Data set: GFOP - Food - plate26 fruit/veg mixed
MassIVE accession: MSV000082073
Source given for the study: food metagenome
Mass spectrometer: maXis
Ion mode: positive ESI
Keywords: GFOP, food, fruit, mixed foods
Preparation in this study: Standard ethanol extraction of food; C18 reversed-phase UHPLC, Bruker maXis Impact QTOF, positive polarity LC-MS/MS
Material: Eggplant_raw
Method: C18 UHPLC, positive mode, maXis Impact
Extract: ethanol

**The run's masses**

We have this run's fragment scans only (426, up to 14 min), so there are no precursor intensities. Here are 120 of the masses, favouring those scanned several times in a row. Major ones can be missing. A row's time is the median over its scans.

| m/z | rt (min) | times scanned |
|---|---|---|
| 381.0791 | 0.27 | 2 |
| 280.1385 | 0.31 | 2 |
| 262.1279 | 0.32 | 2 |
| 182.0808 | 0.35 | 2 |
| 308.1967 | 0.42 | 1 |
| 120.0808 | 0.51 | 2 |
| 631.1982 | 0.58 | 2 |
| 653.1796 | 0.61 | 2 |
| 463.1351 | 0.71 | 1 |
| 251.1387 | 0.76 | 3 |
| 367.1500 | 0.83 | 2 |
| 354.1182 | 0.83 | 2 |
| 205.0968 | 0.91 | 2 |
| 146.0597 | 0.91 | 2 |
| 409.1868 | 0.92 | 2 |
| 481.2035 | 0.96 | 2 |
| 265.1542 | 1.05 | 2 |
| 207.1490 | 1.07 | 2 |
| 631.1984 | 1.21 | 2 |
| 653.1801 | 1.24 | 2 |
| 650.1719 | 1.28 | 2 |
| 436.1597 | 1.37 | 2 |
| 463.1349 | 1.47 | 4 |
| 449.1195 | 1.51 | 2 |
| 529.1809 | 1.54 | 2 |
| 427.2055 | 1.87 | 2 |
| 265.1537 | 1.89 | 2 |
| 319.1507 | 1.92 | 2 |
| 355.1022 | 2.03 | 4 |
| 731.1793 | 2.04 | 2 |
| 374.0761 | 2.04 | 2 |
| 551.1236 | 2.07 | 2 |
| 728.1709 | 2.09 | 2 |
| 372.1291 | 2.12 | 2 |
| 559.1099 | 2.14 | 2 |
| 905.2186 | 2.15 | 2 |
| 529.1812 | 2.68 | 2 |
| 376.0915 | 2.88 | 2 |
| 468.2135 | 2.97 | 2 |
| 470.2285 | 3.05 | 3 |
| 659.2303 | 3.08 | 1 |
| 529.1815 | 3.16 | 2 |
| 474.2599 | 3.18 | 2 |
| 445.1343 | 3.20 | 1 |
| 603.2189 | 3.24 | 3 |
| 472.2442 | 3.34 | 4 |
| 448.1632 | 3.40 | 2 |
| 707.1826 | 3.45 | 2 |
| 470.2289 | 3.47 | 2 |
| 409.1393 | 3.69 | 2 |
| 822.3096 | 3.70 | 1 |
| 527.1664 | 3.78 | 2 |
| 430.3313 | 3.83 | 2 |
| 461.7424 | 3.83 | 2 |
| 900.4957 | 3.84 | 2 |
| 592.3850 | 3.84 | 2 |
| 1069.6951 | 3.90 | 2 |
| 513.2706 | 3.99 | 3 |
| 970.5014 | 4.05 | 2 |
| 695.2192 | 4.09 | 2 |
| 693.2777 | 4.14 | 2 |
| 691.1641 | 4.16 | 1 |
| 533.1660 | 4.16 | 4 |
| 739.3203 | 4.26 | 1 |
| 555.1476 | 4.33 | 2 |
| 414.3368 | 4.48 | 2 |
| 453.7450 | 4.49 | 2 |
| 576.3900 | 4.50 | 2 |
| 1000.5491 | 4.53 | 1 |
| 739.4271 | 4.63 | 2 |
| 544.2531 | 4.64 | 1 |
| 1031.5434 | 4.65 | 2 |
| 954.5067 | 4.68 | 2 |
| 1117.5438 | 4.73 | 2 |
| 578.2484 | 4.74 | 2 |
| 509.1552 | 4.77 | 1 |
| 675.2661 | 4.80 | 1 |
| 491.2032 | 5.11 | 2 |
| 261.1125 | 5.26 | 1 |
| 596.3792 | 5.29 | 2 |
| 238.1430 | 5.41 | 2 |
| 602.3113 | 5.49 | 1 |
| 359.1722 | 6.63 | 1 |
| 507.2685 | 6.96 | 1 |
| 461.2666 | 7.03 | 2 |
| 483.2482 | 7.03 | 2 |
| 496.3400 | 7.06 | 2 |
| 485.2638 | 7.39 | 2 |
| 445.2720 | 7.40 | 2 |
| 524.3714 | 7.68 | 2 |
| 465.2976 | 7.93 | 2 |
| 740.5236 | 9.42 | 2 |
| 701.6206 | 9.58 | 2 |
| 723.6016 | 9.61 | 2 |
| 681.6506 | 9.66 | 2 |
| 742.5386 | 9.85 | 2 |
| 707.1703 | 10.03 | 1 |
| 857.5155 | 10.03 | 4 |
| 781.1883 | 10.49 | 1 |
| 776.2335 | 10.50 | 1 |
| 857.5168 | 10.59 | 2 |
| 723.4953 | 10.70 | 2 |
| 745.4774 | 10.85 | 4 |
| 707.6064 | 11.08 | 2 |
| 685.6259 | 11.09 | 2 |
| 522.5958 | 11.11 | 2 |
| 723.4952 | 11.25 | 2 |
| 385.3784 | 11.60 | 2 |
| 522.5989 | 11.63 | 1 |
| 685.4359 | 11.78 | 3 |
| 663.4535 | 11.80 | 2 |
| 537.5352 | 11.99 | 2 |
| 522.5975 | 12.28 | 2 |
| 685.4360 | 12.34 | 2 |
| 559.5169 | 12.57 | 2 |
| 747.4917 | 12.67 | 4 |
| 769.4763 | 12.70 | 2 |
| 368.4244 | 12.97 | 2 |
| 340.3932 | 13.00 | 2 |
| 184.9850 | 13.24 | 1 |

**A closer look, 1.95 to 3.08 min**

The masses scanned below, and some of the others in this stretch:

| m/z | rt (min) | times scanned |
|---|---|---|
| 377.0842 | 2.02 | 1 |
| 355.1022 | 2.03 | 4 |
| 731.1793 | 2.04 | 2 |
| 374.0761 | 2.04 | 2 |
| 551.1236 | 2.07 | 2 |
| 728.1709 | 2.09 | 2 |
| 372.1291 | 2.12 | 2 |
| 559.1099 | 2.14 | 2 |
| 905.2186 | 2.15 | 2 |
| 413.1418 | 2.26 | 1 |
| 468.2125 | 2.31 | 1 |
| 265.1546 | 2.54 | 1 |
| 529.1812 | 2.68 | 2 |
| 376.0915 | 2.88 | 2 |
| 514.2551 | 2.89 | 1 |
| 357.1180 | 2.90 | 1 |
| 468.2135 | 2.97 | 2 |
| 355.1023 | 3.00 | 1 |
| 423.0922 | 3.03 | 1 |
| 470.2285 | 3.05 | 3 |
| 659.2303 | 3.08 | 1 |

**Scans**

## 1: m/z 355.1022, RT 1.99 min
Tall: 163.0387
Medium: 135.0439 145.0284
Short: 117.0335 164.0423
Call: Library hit: Chlorogenic Acid; C16H18O9; [M+H]+; O=C(C=Cc1ccc(O)c(O)c1)OC1CC(O)(C(=O)O)CC(O)C1O. Ambiguous: Cryptochlorogenic acid (O=C(C=Cc1ccc(O)c(O)c1)OC1C(O)CC(O)(C(=O)O)CC1O) fits too. Belongs to Organic oxygen compounds / Organooxygen compounds.
Fragment ions: m/z 117.0335 C8H5O+; m/z 135.0439 C8H7O2+; m/z 145.0284 C9H5O2+; m/z 163.0387 C9H7O3+

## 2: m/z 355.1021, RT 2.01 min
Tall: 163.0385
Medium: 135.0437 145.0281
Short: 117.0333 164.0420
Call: [M+H]+, C16H18O9, O(C(=O)C=Cc1ccc(O)c(O)c1)C1CC(O)(C(=O)O)CC(O)C1O, Chlorogenic Acid [level 2] The isomer Cryptochlorogenic acid (O=C(C=Cc1ccc(O)c(O)c1)OC1C(O)CC(O)(C(=O)O)CC1O) fits about as well. Class: Organooxygen compounds.
Fragment ions: m/z 117.0333 C8H5O+; m/z 135.0437 C8H7O2+; m/z 145.0281 C9H5O2+; m/z 163.0385 C9H7O3+

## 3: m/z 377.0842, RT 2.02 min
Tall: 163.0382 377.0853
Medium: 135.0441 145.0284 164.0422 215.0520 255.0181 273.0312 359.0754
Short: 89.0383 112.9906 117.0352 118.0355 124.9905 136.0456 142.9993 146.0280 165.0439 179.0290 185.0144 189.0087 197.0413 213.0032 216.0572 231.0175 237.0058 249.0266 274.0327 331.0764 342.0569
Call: Comes out with scan 1, and together they fit one molecule, C16H18O9, as [M+H]+ there and [M+Na]+ here. Tentatively Chlorogenic Acid, O=C(C=Cc1ccc(O)c(O)c1)OC1CC(O)(C(=O)O)CC(O)C1O (C16H18O9, [M+Na]+). (p = 0.55).
Candidates for C16H18O9 [M+Na]+, with the chance of each: 0.55 Chlorogenic Acid, O=C(C=Cc1ccc(O)c(O)c1)OC1CC(O)(C(=O)O)CC(O)C1O; 0.13 Cryptochlorogenic acid, O=C(C=Cc1ccc(O)c(O)c1)OC1C(O)CC(O)(C(=O)O)CC1O; 0.05 1-Caffeoylquinic acid, O=C(C=Cc1ccc(O)c(O)c1)OC1(C(=O)O)CC(O)C(O)C(O)C1; 0.27 none of these
Fragment ions: m/z 89.0383 C7H5+; m/z 135.0441 C8H7O2+; m/z 145.0284 C9H5O2+; m/z 163.0382 C9H7O3+; m/z 197.0413 C7H10NaO5+; m/z 213.0032 C8H5O7+; m/z 215.0520 C7H12NaO6+; m/z 331.0764 C15H16NaO7+ (loss of CH2O2); m/z 359.0754 C16H16NaO8+ (loss of H2O); m/z 377.0853 precursor

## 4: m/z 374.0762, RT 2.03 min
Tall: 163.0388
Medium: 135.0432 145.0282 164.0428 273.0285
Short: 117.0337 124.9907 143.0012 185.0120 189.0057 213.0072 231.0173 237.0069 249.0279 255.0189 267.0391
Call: Not annotated.

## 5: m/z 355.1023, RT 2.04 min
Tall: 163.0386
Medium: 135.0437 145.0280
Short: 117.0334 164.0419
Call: Neutral formula C16H18O9 ([M+H]+); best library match Chlorogenic Acid, SMILES O=C(C=Cc1ccc(O)c(O)c1)OC1CC(O)(C(=O)O)CC(O)C1O. Could also be Cryptochlorogenic acid (O=C(C=Cc1ccc(O)c(O)c1)OC1C(O)CC(O)(C(=O)O)CC1O).
Fragment ions: m/z 117.0334 C8H5O+; m/z 135.0437 C8H7O2+; m/z 145.0280 C9H5O2+; m/z 163.0386 C9H7O3+

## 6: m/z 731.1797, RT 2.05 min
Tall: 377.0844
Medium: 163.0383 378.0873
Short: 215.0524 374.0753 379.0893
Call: Appears at about the same time as scan 1, and the two masses fit one molecule, C16H18O9, as [M+H]+ there and [2M+Na]+ here. That would make the ion C32H36NaO18+.
Fragment ions: m/z 163.0383 C9H7O3+

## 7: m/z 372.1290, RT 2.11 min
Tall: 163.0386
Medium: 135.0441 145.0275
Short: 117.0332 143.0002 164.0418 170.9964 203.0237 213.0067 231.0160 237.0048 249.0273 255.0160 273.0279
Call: Likely formula C16H18O9 ([M+NH4]+, ion C16H22NO9+). (p = 0.97). Likely class: Cinnamic acids and derivatives.
Candidates for C16H18O9 [M+NH4]+, with the chance of each: 0.10 Chlorogenic Acid, O=C(C=Cc1ccc(O)c(O)c1)OC1CC(O)(C(=O)O)CC(O)C1O; 0.90 none of these
Fragment ions: m/z 117.0332 C8H5O+; m/z 135.0441 C8H7O2+; m/z 145.0275 C9H5O2+; m/z 163.0386 C9H7O3+

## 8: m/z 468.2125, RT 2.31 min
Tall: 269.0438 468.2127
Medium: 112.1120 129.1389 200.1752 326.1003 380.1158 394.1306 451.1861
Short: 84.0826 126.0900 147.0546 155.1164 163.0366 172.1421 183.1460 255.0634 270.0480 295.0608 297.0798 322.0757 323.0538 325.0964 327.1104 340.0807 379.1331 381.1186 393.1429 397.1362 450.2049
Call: Best ion formula, uncertain: C25H30N3O6+. (p = 0.62).
Fragment ions: m/z 112.1120 C7H14N+; m/z 129.1389 C7H17N2+; m/z 147.0546 C8H7N2O+; m/z 200.1752 C10H22N3O+; m/z 269.0438 C15H9O5+; m/z 295.0608 C17H11O5+; m/z 323.0538 C18H11O6+; m/z 326.1003 C18H16NO5+; m/z 340.0807 C18H14NO6+; m/z 393.1429 C22H21N2O5+ (loss of C3H9NO); m/z 397.1362 C21H21N2O6+ (loss of C4H9N); m/z 451.1861 C25H27N2O6+ (loss of NH3); m/z 468.2127 precursor

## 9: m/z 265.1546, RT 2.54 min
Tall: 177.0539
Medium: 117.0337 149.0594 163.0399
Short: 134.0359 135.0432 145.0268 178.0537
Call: [M+H]+ of C14H20N2O3. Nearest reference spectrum Feruloylputrescine, COc1cc(C=CC(=O)NCCCCN)ccc1O; the fit is partial, so an isomer is as likely. (Phenylpropanoids and polyketides / Cinnamic acids and derivatives).
Fragment ions: m/z 117.0337 C8H5O+; m/z 149.0594 C9H9O2+; m/z 177.0539 C10H9O3+ (loss of C4H12N2)

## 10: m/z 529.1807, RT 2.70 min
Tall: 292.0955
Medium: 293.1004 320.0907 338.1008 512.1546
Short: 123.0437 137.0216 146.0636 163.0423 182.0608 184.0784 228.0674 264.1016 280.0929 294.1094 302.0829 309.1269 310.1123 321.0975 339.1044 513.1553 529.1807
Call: Tentative formulas, best first: C18H33N4O12S+ 0.18. Precursor loses NH3 to 512.1546.

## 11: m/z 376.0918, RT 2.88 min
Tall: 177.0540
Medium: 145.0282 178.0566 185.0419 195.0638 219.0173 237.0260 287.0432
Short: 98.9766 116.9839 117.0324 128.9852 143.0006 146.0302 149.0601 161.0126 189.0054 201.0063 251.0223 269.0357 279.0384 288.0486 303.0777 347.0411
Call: Unknown.

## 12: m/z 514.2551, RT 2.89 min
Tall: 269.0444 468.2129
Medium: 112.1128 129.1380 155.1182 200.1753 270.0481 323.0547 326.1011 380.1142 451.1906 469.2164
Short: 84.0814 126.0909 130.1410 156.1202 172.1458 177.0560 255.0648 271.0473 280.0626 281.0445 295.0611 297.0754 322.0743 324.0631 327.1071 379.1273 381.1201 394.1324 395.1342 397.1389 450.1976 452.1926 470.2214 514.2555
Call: Precursor loses C2H6O to 468.2129. Small ions: 155.1182 C8H15N2O+, 129.1380 C7H17N2+, 112.1128 C7H14N+.

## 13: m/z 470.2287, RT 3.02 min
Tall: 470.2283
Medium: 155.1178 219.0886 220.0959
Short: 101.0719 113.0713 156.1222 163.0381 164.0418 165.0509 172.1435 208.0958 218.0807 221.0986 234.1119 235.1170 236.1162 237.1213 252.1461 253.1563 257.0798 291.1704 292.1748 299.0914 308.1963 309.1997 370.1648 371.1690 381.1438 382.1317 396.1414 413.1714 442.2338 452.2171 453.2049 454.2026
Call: Likely formula C25H31N3O6 ([M+H]+, ion C25H32N3O6+). (p = 0.96).
Fragment ions: m/z 113.0713 C5H9N2O+; m/z 155.1178 C8H15N2O+; m/z 163.0381 C9H7O3+; m/z 172.1435 C8H18N3O+; m/z 218.0807 C12H12NO3+; m/z 219.0886 C12H13NO3+•; m/z 220.0959 C12H14NO3+; m/z 257.0798 C15H13O4+; m/z 291.1704 C16H23N2O3+; m/z 299.0914 C17H15O5+; m/z 308.1963 C16H26N3O3+; m/z 370.1648 C21H24NO5+; m/z 381.1438 C21H21N2O5+ (loss of C4H11NO); m/z 396.1414 C22H22NO6+ (loss of C3H10N2); m/z 452.2171 C25H30N3O5+ (loss of H2O); m/z 470.2283 precursor

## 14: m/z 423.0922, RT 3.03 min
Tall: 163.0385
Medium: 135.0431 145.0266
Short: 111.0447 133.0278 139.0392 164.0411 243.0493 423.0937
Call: Best ion formula, uncertain: C19H19O11+. (p = 0.66).
Fragment ions: m/z 111.0447 C6H7O2+; m/z 135.0431 C8H7O2+; m/z 139.0392 C7H7O3+; m/z 163.0385 C9H7O3+; m/z 423.0937 precursor

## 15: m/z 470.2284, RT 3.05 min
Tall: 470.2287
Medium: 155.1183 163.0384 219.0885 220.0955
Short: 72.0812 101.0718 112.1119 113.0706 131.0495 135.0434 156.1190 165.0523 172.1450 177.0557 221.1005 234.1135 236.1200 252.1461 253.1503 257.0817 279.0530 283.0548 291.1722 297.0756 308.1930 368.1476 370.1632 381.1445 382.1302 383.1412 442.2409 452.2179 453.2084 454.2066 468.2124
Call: Likely formula C25H31N3O6 ([M+H]+, ion C25H32N3O6+). (p = 0.95).
Fragment ions: m/z 72.0812 C4H10N+; m/z 101.0718 C4H9N2O+; m/z 112.1119 C7H14N+; m/z 113.0706 C5H9N2O+; m/z 131.0495 C9H7O+; m/z 135.0434 C8H7O2+; m/z 155.1183 C8H15N2O+; m/z 163.0384 C9H7O3+; m/z 172.1450 C8H18N3O+; m/z 219.0885 C12H13NO3+•; m/z 220.0955 C12H14NO3+; m/z 234.1135 C13H16NO3+; m/z 252.1461 C13H20N2O3+•; m/z 257.0817 C15H13O4+; m/z 297.0756 C17H13O5+; m/z 368.1476 C21H22NO5+; m/z 370.1632 C21H24NO5+; m/z 381.1445 C21H21N2O5+ (loss of C4H11NO); m/z 382.1302 C21H20NO6+ (loss of C4H12N2); m/z 452.2179 C25H30N3O5+ (loss of H2O); m/z 470.2287 precursor

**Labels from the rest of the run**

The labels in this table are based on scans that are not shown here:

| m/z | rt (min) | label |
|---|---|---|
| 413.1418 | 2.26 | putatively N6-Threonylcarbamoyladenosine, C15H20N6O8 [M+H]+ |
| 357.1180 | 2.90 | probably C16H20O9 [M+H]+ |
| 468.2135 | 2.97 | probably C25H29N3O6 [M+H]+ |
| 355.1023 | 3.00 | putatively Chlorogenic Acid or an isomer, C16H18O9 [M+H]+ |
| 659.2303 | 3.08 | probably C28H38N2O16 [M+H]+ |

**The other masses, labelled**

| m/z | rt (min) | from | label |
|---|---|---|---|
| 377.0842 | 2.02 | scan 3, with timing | probably [M+Na]+ of the molecule that gives 355.1022 (putatively Chlorogenic Acid or an isomer) |
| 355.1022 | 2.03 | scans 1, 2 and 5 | putatively Chlorogenic Acid or an isomer, C16H18O9 [M+H]+ |
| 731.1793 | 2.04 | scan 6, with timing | probably [2M+Na]+ of the molecule that gives 355.1022 (putatively Chlorogenic Acid or an isomer) |
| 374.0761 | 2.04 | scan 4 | unknown |
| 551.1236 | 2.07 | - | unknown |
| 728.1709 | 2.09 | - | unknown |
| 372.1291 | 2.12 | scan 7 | probably C16H18O9 [M+NH4]+ |
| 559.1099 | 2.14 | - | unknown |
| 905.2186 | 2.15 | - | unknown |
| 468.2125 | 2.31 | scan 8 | tentatively C25H30N3O6+ |
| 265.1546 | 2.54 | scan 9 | tentatively Feruloylputrescine or an isomer, C14H20N2O3 [M+H]+ |
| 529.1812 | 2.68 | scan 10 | unknown |
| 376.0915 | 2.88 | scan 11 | unknown |
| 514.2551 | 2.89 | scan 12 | unknown |
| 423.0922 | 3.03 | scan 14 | tentatively C19H19O11+ |
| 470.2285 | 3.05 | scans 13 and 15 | probably C25H31N3O6 [M+H]+ |

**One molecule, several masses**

- At 2.03 min, 3 masses probably come from one molecule, putatively Chlorogenic Acid or an isomer (C16H18O9): 355.1022 [M+H]+, 377.0842 [M+Na]+ and 731.1793 [2M+Na]+.